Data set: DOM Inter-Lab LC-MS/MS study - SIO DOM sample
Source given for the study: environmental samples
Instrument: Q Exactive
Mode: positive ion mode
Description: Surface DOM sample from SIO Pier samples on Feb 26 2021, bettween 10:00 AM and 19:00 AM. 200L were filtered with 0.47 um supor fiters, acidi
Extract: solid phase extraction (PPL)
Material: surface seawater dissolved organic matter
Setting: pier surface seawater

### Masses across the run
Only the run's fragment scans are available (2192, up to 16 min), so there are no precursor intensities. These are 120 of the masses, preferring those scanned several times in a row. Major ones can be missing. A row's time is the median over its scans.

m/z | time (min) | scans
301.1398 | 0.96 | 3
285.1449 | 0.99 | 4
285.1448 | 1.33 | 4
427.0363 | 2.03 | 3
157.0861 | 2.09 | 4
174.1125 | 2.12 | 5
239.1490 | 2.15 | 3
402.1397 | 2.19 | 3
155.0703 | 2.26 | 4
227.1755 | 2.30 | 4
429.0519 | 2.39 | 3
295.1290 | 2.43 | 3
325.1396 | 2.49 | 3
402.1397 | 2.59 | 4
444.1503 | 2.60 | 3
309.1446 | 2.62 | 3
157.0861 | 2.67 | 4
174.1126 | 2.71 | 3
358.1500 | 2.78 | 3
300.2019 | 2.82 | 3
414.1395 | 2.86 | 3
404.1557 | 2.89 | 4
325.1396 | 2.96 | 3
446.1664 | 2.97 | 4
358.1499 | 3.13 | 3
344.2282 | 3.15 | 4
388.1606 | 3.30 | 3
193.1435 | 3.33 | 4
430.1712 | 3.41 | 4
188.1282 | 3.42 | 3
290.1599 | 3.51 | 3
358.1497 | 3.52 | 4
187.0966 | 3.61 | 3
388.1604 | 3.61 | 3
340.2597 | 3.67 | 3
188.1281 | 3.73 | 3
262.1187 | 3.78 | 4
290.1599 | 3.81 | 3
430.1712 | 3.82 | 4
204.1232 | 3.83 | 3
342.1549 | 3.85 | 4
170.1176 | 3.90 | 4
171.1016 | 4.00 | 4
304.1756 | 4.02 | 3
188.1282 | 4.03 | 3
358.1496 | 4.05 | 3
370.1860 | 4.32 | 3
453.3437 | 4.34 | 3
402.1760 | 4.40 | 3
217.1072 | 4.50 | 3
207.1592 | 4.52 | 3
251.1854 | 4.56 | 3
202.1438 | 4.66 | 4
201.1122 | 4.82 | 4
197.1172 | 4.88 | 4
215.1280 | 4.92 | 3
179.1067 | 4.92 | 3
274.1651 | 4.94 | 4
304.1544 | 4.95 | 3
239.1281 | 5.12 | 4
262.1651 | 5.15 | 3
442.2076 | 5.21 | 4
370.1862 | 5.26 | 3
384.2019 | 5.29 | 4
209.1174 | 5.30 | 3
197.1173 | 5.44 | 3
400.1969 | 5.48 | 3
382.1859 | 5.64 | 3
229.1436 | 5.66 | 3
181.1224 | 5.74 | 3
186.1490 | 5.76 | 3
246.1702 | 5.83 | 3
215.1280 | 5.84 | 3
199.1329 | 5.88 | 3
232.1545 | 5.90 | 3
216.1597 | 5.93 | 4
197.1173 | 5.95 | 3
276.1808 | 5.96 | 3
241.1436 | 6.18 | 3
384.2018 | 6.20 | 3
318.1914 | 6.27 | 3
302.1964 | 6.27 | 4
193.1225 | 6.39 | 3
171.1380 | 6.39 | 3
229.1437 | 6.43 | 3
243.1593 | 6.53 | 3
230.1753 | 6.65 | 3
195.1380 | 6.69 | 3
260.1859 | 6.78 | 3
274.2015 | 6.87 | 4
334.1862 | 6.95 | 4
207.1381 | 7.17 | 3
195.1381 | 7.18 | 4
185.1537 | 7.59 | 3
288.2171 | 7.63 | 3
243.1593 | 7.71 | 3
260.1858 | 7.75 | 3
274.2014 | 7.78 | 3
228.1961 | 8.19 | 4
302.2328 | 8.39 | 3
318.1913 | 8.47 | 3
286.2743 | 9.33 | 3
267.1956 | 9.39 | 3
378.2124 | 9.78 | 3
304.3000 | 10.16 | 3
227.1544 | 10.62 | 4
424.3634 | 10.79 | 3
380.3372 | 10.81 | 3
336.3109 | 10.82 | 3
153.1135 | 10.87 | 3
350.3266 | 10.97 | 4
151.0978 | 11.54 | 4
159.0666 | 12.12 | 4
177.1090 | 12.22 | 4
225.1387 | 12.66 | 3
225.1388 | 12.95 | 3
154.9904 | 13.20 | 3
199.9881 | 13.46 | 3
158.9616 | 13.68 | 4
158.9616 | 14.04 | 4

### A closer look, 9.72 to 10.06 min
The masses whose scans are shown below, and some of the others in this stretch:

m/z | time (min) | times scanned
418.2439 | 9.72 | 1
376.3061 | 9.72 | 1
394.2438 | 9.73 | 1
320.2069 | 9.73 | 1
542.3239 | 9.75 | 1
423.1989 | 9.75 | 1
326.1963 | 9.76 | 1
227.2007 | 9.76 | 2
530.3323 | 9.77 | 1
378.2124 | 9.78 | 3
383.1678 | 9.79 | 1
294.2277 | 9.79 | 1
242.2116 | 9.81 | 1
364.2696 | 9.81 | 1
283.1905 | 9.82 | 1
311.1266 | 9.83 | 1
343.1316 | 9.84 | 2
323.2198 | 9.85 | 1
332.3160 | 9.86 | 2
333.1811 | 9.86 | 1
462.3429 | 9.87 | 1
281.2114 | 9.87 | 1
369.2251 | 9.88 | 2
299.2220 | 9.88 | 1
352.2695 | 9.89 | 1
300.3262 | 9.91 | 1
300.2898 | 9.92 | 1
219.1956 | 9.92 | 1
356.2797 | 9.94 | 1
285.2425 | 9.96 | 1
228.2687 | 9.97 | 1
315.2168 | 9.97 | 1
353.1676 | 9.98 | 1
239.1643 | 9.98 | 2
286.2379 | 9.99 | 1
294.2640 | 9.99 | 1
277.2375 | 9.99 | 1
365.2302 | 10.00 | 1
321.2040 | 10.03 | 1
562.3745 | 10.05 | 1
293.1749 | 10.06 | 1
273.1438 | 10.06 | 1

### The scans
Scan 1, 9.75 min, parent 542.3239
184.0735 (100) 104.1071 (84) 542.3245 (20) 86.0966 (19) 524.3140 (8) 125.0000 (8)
Level 3: LPC 20:5 | C28H48NO7P | [M+H]+. The chain is known only by its carbons and double bonds.
Fragment ions: 86.0966 C5H12N+; 104.1071 C5H14NO+; 125.0000 C2H6O4P+; 184.0735 C5H15NO4P+; 524.3140 C28H47NO6P+ loss of H2O; 542.3245 precursor

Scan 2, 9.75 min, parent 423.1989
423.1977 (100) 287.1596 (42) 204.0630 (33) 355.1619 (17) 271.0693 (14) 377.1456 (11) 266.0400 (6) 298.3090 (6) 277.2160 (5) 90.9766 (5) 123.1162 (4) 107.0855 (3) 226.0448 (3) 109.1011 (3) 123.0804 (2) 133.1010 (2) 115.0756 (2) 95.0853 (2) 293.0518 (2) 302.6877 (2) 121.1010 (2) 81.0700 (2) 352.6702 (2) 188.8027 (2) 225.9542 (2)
The ion is C20H32NaO8+. This ion alone may not settle the call.

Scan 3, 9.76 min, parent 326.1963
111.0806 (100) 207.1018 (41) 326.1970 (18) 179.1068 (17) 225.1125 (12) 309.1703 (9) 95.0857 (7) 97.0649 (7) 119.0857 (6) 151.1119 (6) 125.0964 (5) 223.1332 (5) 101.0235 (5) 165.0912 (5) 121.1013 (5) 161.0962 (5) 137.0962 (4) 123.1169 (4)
Likely formula C17H24O5 ([M+NH4]+, ion C17H28NO5+). Estimated probability 0.80.
Fragment ions: 95.0857 C7H11+; 97.0649 C6H9O+; 101.0235 C4H5O3+; 111.0806 C7H11O+; 119.0857 C9H11+; 121.1013 C9H13+; 123.1169 C9H15+; 125.0964 C8H13O+; 137.0962 C9H13O+; 151.1119 C10H15O+; 161.0962 C11H13O+; 165.0912 C10H13O2+; 179.1068 C11H15O2+; 207.1018 C12H15O3+; 223.1332 C13H19O3+; 225.1125 C12H17O4+; 309.1703 C17H25O5+ loss of NH3; 326.1970 precursor

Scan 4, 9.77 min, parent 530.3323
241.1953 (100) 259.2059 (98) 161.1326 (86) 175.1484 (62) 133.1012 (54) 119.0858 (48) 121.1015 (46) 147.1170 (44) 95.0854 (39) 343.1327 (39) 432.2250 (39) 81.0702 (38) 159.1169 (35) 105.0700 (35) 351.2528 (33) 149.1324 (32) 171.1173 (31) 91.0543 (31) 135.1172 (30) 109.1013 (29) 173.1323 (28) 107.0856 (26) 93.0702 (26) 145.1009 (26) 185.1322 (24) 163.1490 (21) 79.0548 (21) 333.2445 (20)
Likely formula C27H44O9 ([M+NH4]+, ion C27H48NO9+). Estimated probability 0.97.
Fragment ions: 79.0548 C6H7+; 81.0702 C6H9+; 91.0543 C7H7+; 93.0702 C7H9+; 95.0854 C7H11+; 105.0700 C8H9+; 107.0856 C8H11+; 109.1013 C8H13+; 119.0858 C9H11+; 121.1015 C9H13+; 133.1012 C10H13+; 135.1172 C10H15+; 145.1009 C11H13+; 147.1170 C11H15+; 149.1324 C11H17+; 159.1169 C12H15+; 161.1326 C12H17+; 163.1490 C12H19+; 171.1173 C13H15+; 173.1323 C13H17+; 175.1484 C13H19+; 185.1322 C14H17+; 241.1953 C18H25+; 259.2059 C18H27O+; 351.2528 C21H35O4+

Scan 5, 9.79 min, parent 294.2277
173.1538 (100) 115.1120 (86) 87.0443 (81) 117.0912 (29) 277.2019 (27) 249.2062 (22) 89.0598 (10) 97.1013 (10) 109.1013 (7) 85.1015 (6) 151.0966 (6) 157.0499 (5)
Likely formula C14H28O5 ([M+NH4]+, ion C14H32NO5+). Estimated probability 0.97.
Chance of each structure for C14H28O5 [M+NH4]+: 2-[2-(2-butoxypropoxy)propoxy]propyl formate, CCCCOC(C)COC(C)COC(C)COC=O: 9%; CCCCOCC(C)OCC(C)OCC(C)OC=O (in silico): 7%; CCCCOCCCOCCCOCCCOC=O (in silico): 3%; 2-[2-(2-butan-2-yloxypropoxy)propoxy]propyl formate, CCC(C)OC(C)COC(C)COC(C)COC=O: 3%; something else: 78%
Fragment ions: 85.1015 C6H13+; 87.0443 C4H7O2+; 89.0598 C4H9O2+; 97.1013 C7H13+; 109.1013 C8H13+; 115.1120 C7H15O+; 117.0912 C6H13O2+; 151.0966 C6H15O4+; 173.1538 C10H21O2+; 249.2062 C13H29O4+ loss of CH3NO; 277.2019 C14H29O5+ loss of NH3

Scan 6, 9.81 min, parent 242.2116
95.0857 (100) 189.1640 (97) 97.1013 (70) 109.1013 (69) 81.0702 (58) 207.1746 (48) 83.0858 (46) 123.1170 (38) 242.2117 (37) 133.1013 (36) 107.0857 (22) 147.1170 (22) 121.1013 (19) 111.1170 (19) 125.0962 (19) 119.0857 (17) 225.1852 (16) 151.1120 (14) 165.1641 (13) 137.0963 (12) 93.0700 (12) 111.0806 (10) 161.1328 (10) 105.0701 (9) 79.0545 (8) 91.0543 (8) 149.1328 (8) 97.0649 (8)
The ion is C14H28NO2+. Estimated probability 1.00.
Fragment ions: 79.0545 C6H7+; 81.0702 C6H9+; 83.0858 C6H11+; 91.0543 C7H7+; 93.0700 C7H9+; 95.0857 C7H11+; 97.0649 C6H9O+; 97.1013 C7H13+; 105.0701 C8H9+; 107.0857 C8H11+; 109.1013 C8H13+; 111.0806 C7H11O+; 111.1170 C8H15+; 119.0857 C9H11+; 121.1013 C9H13+; 123.1170 C9H15+; 125.0962 C8H13O+; 133.1013 C10H13+; 147.1170 C11H15+; 149.1328 C11H17+; 161.1328 C12H17+; 165.1641 C12H21+ loss of C2H7NO2; 189.1640 C14H21+ loss of 2 H2O + NH3; 207.1746 C14H23O+ loss of H2O + NH3; 225.1852 C14H25O2+ loss of NH3; 242.2117 precursor

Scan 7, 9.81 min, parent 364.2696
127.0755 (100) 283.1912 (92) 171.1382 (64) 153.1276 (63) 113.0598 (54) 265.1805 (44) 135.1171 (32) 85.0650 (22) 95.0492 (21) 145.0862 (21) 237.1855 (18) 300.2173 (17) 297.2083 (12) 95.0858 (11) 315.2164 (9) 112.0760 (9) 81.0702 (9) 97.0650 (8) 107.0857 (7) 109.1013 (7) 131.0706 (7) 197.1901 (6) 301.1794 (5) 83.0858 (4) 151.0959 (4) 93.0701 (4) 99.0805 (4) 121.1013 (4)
Likely formula C18H34O6 ([M+NH4]+, ion C18H38NO6+). Estimated probability 0.98.
Fragment ions: 81.0702 C6H9+; 83.0858 C6H11+; 85.0650 C5H9O+; 93.0701 C7H9+; 95.0492 C6H7O+; 95.0858 C7H11+; 97.0650 C6H9O+; 99.0805 C6H11O+; 107.0857 C8H11+; 109.1013 C8H13+; 113.0598 C6H9O2+; 121.1013 C9H13+; 127.0755 C7H11O2+; 131.0706 C6H11O3+; 135.1171 C10H15+; 145.0862 C7H13O3+; 151.0959 C6H15O4+; 153.1276 C10H17O+; 171.1382 C10H19O2+; 197.1901 C13H25O+; 237.1855 C15H25O2+; 265.1805 C16H25O3+; 283.1912 C16H27O4+; 300.2173 C16H30NO4+; 315.2164 C17H31O5+

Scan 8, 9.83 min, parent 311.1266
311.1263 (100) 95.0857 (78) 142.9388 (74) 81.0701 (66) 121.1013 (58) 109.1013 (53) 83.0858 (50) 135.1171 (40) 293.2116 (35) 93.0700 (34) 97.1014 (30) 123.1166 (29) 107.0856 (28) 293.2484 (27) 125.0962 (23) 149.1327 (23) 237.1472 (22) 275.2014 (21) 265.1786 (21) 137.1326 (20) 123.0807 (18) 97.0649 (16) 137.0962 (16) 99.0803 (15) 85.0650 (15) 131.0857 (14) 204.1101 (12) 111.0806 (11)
Small ions: 149.1327 C11H17+, 137.1326 C10H17+, 137.0962 C9H13O+, 135.1171 C10H15+, 131.0857 C10H11+, 125.0962 C8H13O+, 123.1166 C9H15+, 123.0807 C8H11O+, 121.1013 C9H13+, 111.0806 C7H11O+, 109.1013 C8H13+, 107.0856 C8H11+, 99.0803 C6H11O+, 97.1014 C7H13+, 97.0649 C6H9O+, 95.0857 C7H11+, 93.0700 C7H9+, 85.0650 C5H9O+, 83.0858 C6H11+, 81.0701 C6H9+.

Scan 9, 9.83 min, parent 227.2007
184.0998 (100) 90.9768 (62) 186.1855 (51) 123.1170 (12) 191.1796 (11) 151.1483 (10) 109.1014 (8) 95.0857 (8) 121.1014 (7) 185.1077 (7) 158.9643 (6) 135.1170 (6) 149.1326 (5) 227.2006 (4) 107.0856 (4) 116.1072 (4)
Likely formula C14H26O2 ([M+H]+, ion C14H27O2+). Some main peaks are unassigned, so the spectrum may be mixed.

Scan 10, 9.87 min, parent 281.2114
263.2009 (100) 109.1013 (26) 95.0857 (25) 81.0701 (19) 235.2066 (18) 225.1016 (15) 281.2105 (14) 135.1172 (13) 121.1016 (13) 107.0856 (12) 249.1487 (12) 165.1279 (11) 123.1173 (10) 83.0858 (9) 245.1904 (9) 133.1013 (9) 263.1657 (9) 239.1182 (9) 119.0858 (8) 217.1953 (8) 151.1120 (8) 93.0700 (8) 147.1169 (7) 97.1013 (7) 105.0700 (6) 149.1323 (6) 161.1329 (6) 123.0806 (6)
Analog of FA 18:2;O; mass difference -16.0313, -CH4. Likely C17H28O3, observed as [M+H]+. The formula is firmer than the structure.
Fragment ions: 81.0701 C6H9+; 83.0858 C6H11+; 93.0700 C7H9+; 95.0857 C7H11+; 97.1013 C7H13+; 105.0700 C8H9+; 107.0856 C8H11+; 109.1013 C8H13+; 119.0858 C9H11+; 121.1016 C9H13+; 123.0806 C8H11O+; 123.1173 C9H15+; 133.1013 C10H13+; 135.1172 C10H15+; 147.1169 C11H15+; 149.1323 C11H17+; 151.1120 C10H15O+; 161.1329 C12H17+; 165.1279 C11H17O+; 217.1953 C16H25+ loss of CH2O2 + H2O; 235.2066 C16H27O+ loss of CH2O2; 245.1904 C17H25O+ loss of 2 H2O; 263.2009 C17H27O2+ loss of H2O; 281.2105 precursor

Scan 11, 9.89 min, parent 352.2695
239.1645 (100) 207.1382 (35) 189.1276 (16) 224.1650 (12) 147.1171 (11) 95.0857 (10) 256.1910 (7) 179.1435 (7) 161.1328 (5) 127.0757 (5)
Best ion formula, uncertain: C17H38NO6+. The call may need more than this one scan. Estimated probability 0.58.
Fragment ions: 95.0857 C7H11+; 127.0757 C7H11O2+; 147.1171 C11H15+; 161.1328 C12H17+; 179.1435 C12H19O+; 189.1276 C13H17O+; 239.1645 C14H23O3+; 256.1910 C14H26NO3+

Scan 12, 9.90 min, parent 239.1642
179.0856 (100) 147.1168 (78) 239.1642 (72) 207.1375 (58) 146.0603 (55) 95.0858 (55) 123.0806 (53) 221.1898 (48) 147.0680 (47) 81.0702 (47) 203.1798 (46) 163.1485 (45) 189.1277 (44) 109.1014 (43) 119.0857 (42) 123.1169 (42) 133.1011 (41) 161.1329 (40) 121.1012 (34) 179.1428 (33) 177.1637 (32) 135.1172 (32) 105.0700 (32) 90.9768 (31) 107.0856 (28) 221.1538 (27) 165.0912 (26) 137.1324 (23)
The ion is C14H23O3+. Estimated probability 0.99.
Fragment ions: 81.0702 C6H9+; 95.0858 C7H11+; 105.0700 C8H9+; 107.0856 C8H11+; 109.1014 C8H13+; 119.0857 C9H11+; 121.1012 C9H13+; 123.0806 C8H11O+; 123.1169 C9H15+; 133.1011 C10H13+; 135.1172 C10H15+; 137.1324 C10H17+; 147.1168 C11H15+ loss of C3H8O3; 161.1329 C12H17+ loss of C2H6O3; 163.1485 C12H19+ loss of C2H4O3; 165.0912 C10H13O2+ loss of C4H10O; 177.1637 C13H21+ loss of CH2O3; 179.1428 C12H19O+ loss of C2H4O2; 189.1277 C13H17O+; 207.1375 C13H19O2+ loss of CH4O; 221.1538 C14H21O2+ loss of H2O; 239.1642 precursor

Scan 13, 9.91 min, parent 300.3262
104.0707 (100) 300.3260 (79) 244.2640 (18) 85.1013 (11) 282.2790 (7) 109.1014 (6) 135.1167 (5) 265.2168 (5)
Neutral losses: C4H8 to 244.2640. Small ions: 85.1013 C6H13+.

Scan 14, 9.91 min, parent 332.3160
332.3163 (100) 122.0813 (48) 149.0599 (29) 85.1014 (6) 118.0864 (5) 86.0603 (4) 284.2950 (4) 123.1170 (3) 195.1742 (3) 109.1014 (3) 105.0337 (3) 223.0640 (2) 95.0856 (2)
Best ion formula, uncertain: C19H42NO3+. Estimated probability 0.79.
Fragment ions: 85.1014 C6H13+; 86.0603 C4H8NO+; 95.0856 C7H11+; 109.1014 C8H13+; 118.0864 C5H12NO2+; 122.0813 C4H12NO3+; 123.1170 C9H15+; 284.2950 C18H38NO+ loss of CH4O2; 332.3163 precursor

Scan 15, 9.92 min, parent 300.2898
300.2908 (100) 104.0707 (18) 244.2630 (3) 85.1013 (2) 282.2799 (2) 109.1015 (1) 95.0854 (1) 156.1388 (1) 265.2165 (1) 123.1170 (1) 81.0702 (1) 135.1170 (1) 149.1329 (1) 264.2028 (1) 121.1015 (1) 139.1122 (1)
Likely formula C18H37NO2 ([M+H]+, ion C18H38NO2+). Estimated probability 0.71.
Fragment ions: 81.0702 C6H9+; 85.1013 C6H13+; 95.0854 C7H11+; 104.0707 C4H10NO2+; 109.1015 C8H13+; 121.1015 C9H13+; 123.1170 C9H15+; 135.1170 C10H15+; 139.1122 C9H15O+; 149.1329 C11H17+; 156.1388 C9H18NO+; 244.2630 C15H34NO+ loss of C3H4O; 282.2799 C18H36NO+ loss of H2O; 300.2908 precursor

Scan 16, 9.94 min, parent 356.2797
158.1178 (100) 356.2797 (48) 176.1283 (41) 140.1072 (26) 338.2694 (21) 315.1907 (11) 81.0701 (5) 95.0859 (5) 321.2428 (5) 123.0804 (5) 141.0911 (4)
The ion is C20H38NO4+. Estimated probability 1.00.
Fragment ions: 81.0701 C6H9+; 95.0859 C7H11+; 123.0804 C8H11O+; 140.1072 C8H14NO+; 141.0911 C8H13O2+; 158.1178 C8H16NO2+; 176.1283 C8H18NO3+; 321.2428 C20H33O3+ loss of H2O + NH3; 338.2694 C20H36NO3+ loss of H2O; 356.2797 precursor

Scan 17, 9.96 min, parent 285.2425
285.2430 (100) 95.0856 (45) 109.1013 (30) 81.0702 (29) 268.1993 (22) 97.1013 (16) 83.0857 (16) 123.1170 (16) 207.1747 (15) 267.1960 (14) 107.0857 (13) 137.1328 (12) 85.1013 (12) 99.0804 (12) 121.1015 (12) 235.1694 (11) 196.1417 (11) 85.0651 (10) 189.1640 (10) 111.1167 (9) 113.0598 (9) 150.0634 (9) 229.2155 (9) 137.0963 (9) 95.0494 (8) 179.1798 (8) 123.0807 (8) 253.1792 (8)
The ion is C17H33O3+. Estimated probability 0.97.
Fragment ions: 81.0702 C6H9+; 83.0857 C6H11+; 85.0651 C5H9O+; 85.1013 C6H13+; 95.0494 C6H7O+; 95.0856 C7H11+; 97.1013 C7H13+; 99.0804 C6H11O+; 107.0857 C8H11+; 109.1013 C8H13+; 111.1167 C8H15+; 113.0598 C6H9O2+; 121.1015 C9H13+; 123.0807 C8H11O+; 123.1170 C9H15+; 137.0963 C9H13O+; 137.1328 C10H17+; 179.1798 C13H23+; 189.1640 C14H21+; 207.1747 C14H23O+; 285.2430 precursor

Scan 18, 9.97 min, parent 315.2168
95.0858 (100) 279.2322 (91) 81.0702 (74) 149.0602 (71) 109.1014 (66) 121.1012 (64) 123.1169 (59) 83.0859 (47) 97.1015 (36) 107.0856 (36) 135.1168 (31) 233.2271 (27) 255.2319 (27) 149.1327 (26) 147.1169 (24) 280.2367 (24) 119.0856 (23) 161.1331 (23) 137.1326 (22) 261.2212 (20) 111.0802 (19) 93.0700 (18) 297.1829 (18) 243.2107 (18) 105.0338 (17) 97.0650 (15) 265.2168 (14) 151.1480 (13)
The ion is C17H31O5+. Estimated probability 0.98.
Fragment ions: 81.0702 C6H9+; 83.0859 C6H11+; 93.0700 C7H9+; 95.0858 C7H11+; 97.0650 C6H9O+; 97.1015 C7H13+; 105.0338 C7H5O+; 107.0856 C8H11+; 109.1014 C8H13+; 111.0802 C7H11O+; 119.0856 C9H11+; 121.1012 C9H13+; 123.1169 C9H15+; 135.1168 C10H15+; 137.1326 C10H17+; 147.1169 C11H15+; 149.0602 C9H9O2+; 149.1327 C11H17+; 151.1480 C11H19+; 161.1331 C12H17+

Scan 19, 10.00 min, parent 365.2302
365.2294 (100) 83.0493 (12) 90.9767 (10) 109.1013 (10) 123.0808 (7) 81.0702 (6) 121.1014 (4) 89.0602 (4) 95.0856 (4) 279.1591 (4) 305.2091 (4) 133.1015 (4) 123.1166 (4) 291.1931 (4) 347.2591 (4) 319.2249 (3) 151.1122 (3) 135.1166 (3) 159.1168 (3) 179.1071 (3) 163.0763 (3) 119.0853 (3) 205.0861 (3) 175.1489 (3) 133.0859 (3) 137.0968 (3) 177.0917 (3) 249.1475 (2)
Best ion formula, uncertain: C19H34NaO5+. This ion alone may not settle the call. Estimated probability 0.67.
Fragment ions: 81.0702 C6H9+; 83.0493 C5H7O+; 95.0856 C7H11+; 109.1013 C8H13+; 119.0853 C9H11+; 121.1014 C9H13+; 123.0808 C8H11O+; 123.1166 C9H15+; 133.1015 C10H13+; 135.1166 C10H15+; 137.0968 C9H13O+; 151.1122 C10H15O+; 159.1168 C12H15+; 163.0763 C10H11O2+; 175.1489 C13H19+; 177.0917 C11H13O2+; 179.1071 C11H15O2+; 291.1931 C16H28NaO3+ loss of C3H6O2; 305.2091 C17H30NaO3+ loss of C2H4O2; 319.2249 C18H32NaO3+ loss of CH2O2; 365.2294 precursor

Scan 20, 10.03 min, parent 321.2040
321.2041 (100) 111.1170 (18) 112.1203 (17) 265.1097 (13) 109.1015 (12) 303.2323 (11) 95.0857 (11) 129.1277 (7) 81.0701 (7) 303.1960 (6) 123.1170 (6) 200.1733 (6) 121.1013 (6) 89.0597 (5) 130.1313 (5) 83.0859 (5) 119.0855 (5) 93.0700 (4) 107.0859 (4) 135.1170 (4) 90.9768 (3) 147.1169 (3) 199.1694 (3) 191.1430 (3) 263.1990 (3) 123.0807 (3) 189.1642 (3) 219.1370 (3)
Best ion formula, uncertain: C17H30NaO4+. This ion alone may not settle the call. Estimated probability 0.82.
Fragment ions: 81.0701 C6H9+; 83.0859 C6H11+; 93.0700 C7H9+; 95.0857 C7H11+; 107.0859 C8H11+; 109.1015 C8H13+; 111.1170 C8H15+; 119.0855 C9H11+; 121.1013 C9H13+; 123.0807 C8H11O+; 123.1170 C9H15+; 129.1277 C8H17O+; 135.1170 C10H15+; 147.1169 C11H15+; 189.1642 C14H21+; 191.1430 C13H19O+; 199.1694 C12H23O2+; 263.1990 C15H28NaO2+ loss of C2H2O2; 321.2041 precursor

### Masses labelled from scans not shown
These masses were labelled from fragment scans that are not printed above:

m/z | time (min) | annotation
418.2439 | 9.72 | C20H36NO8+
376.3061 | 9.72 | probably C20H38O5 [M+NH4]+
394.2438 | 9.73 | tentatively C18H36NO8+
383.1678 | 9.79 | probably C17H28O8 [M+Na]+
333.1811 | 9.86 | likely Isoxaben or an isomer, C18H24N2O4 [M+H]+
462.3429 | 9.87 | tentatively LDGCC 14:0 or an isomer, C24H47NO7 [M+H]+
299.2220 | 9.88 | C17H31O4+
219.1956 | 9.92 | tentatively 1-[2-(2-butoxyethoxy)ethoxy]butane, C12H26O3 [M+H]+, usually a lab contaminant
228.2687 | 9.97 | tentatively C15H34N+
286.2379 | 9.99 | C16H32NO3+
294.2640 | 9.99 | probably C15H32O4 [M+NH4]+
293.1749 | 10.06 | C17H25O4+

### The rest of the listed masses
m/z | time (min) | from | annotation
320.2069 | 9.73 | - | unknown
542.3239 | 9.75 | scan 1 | LPC 20:5, C28H48NO7P [M+H]+
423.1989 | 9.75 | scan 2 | probably C20H32NaO8+
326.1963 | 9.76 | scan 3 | probably C17H24O5 [M+NH4]+
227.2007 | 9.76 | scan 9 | probably C14H26O2 [M+H]+ (the spectrum may be mixed)
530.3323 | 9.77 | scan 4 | probably C27H44O9 [M+NH4]+
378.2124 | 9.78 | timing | probably [M+NH4]+ of the molecule that gives 383.1678 (C17H28O8)
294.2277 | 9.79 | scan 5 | probably C14H28O5 [M+NH4]+
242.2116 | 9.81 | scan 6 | C14H28NO2+
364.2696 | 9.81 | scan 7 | probably C18H34O6 [M+NH4]+
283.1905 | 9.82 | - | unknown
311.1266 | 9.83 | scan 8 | unknown
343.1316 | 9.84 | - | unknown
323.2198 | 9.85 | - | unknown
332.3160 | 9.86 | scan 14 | tentatively C19H42NO3+
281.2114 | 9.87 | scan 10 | probably C17H28O3 [M+H]+
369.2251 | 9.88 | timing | probably [M+Na]+ of the molecule that gives 364.2696 (C18H34O6)
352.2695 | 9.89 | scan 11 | tentatively C17H38NO6+
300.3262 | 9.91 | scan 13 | unknown
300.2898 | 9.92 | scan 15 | probably C18H37NO2 [M+H]+
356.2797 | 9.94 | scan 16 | C20H38NO4+
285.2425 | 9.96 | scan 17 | C17H33O3+
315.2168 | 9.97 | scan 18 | C17H31O5+
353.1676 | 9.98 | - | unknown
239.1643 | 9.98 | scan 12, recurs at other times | C14H23O3+ (perhaps background, or a peak's tail)
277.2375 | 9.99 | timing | probably [M+H]+ of the molecule that gives 294.2640 (C15H32O4)
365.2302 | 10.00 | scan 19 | tentatively C19H34NaO5+
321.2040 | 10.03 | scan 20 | tentatively C17H30NaO4+
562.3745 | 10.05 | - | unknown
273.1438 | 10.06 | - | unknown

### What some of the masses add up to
- At 9.79 min, 2 masses probably come from one molecule, C17H28O8: 383.1678 [M+Na]+ and 378.2124 [M+NH4]+.
- At 9.81 min, 2 masses probably come from one molecule, C18H34O6: 364.2696 [M+NH4]+ and 369.2251 [M+Na]+.
- At 9.99 min, 2 masses probably come from one molecule, C15H32O4: 294.2640 [M+NH4]+ and 277.2375 [M+H]+.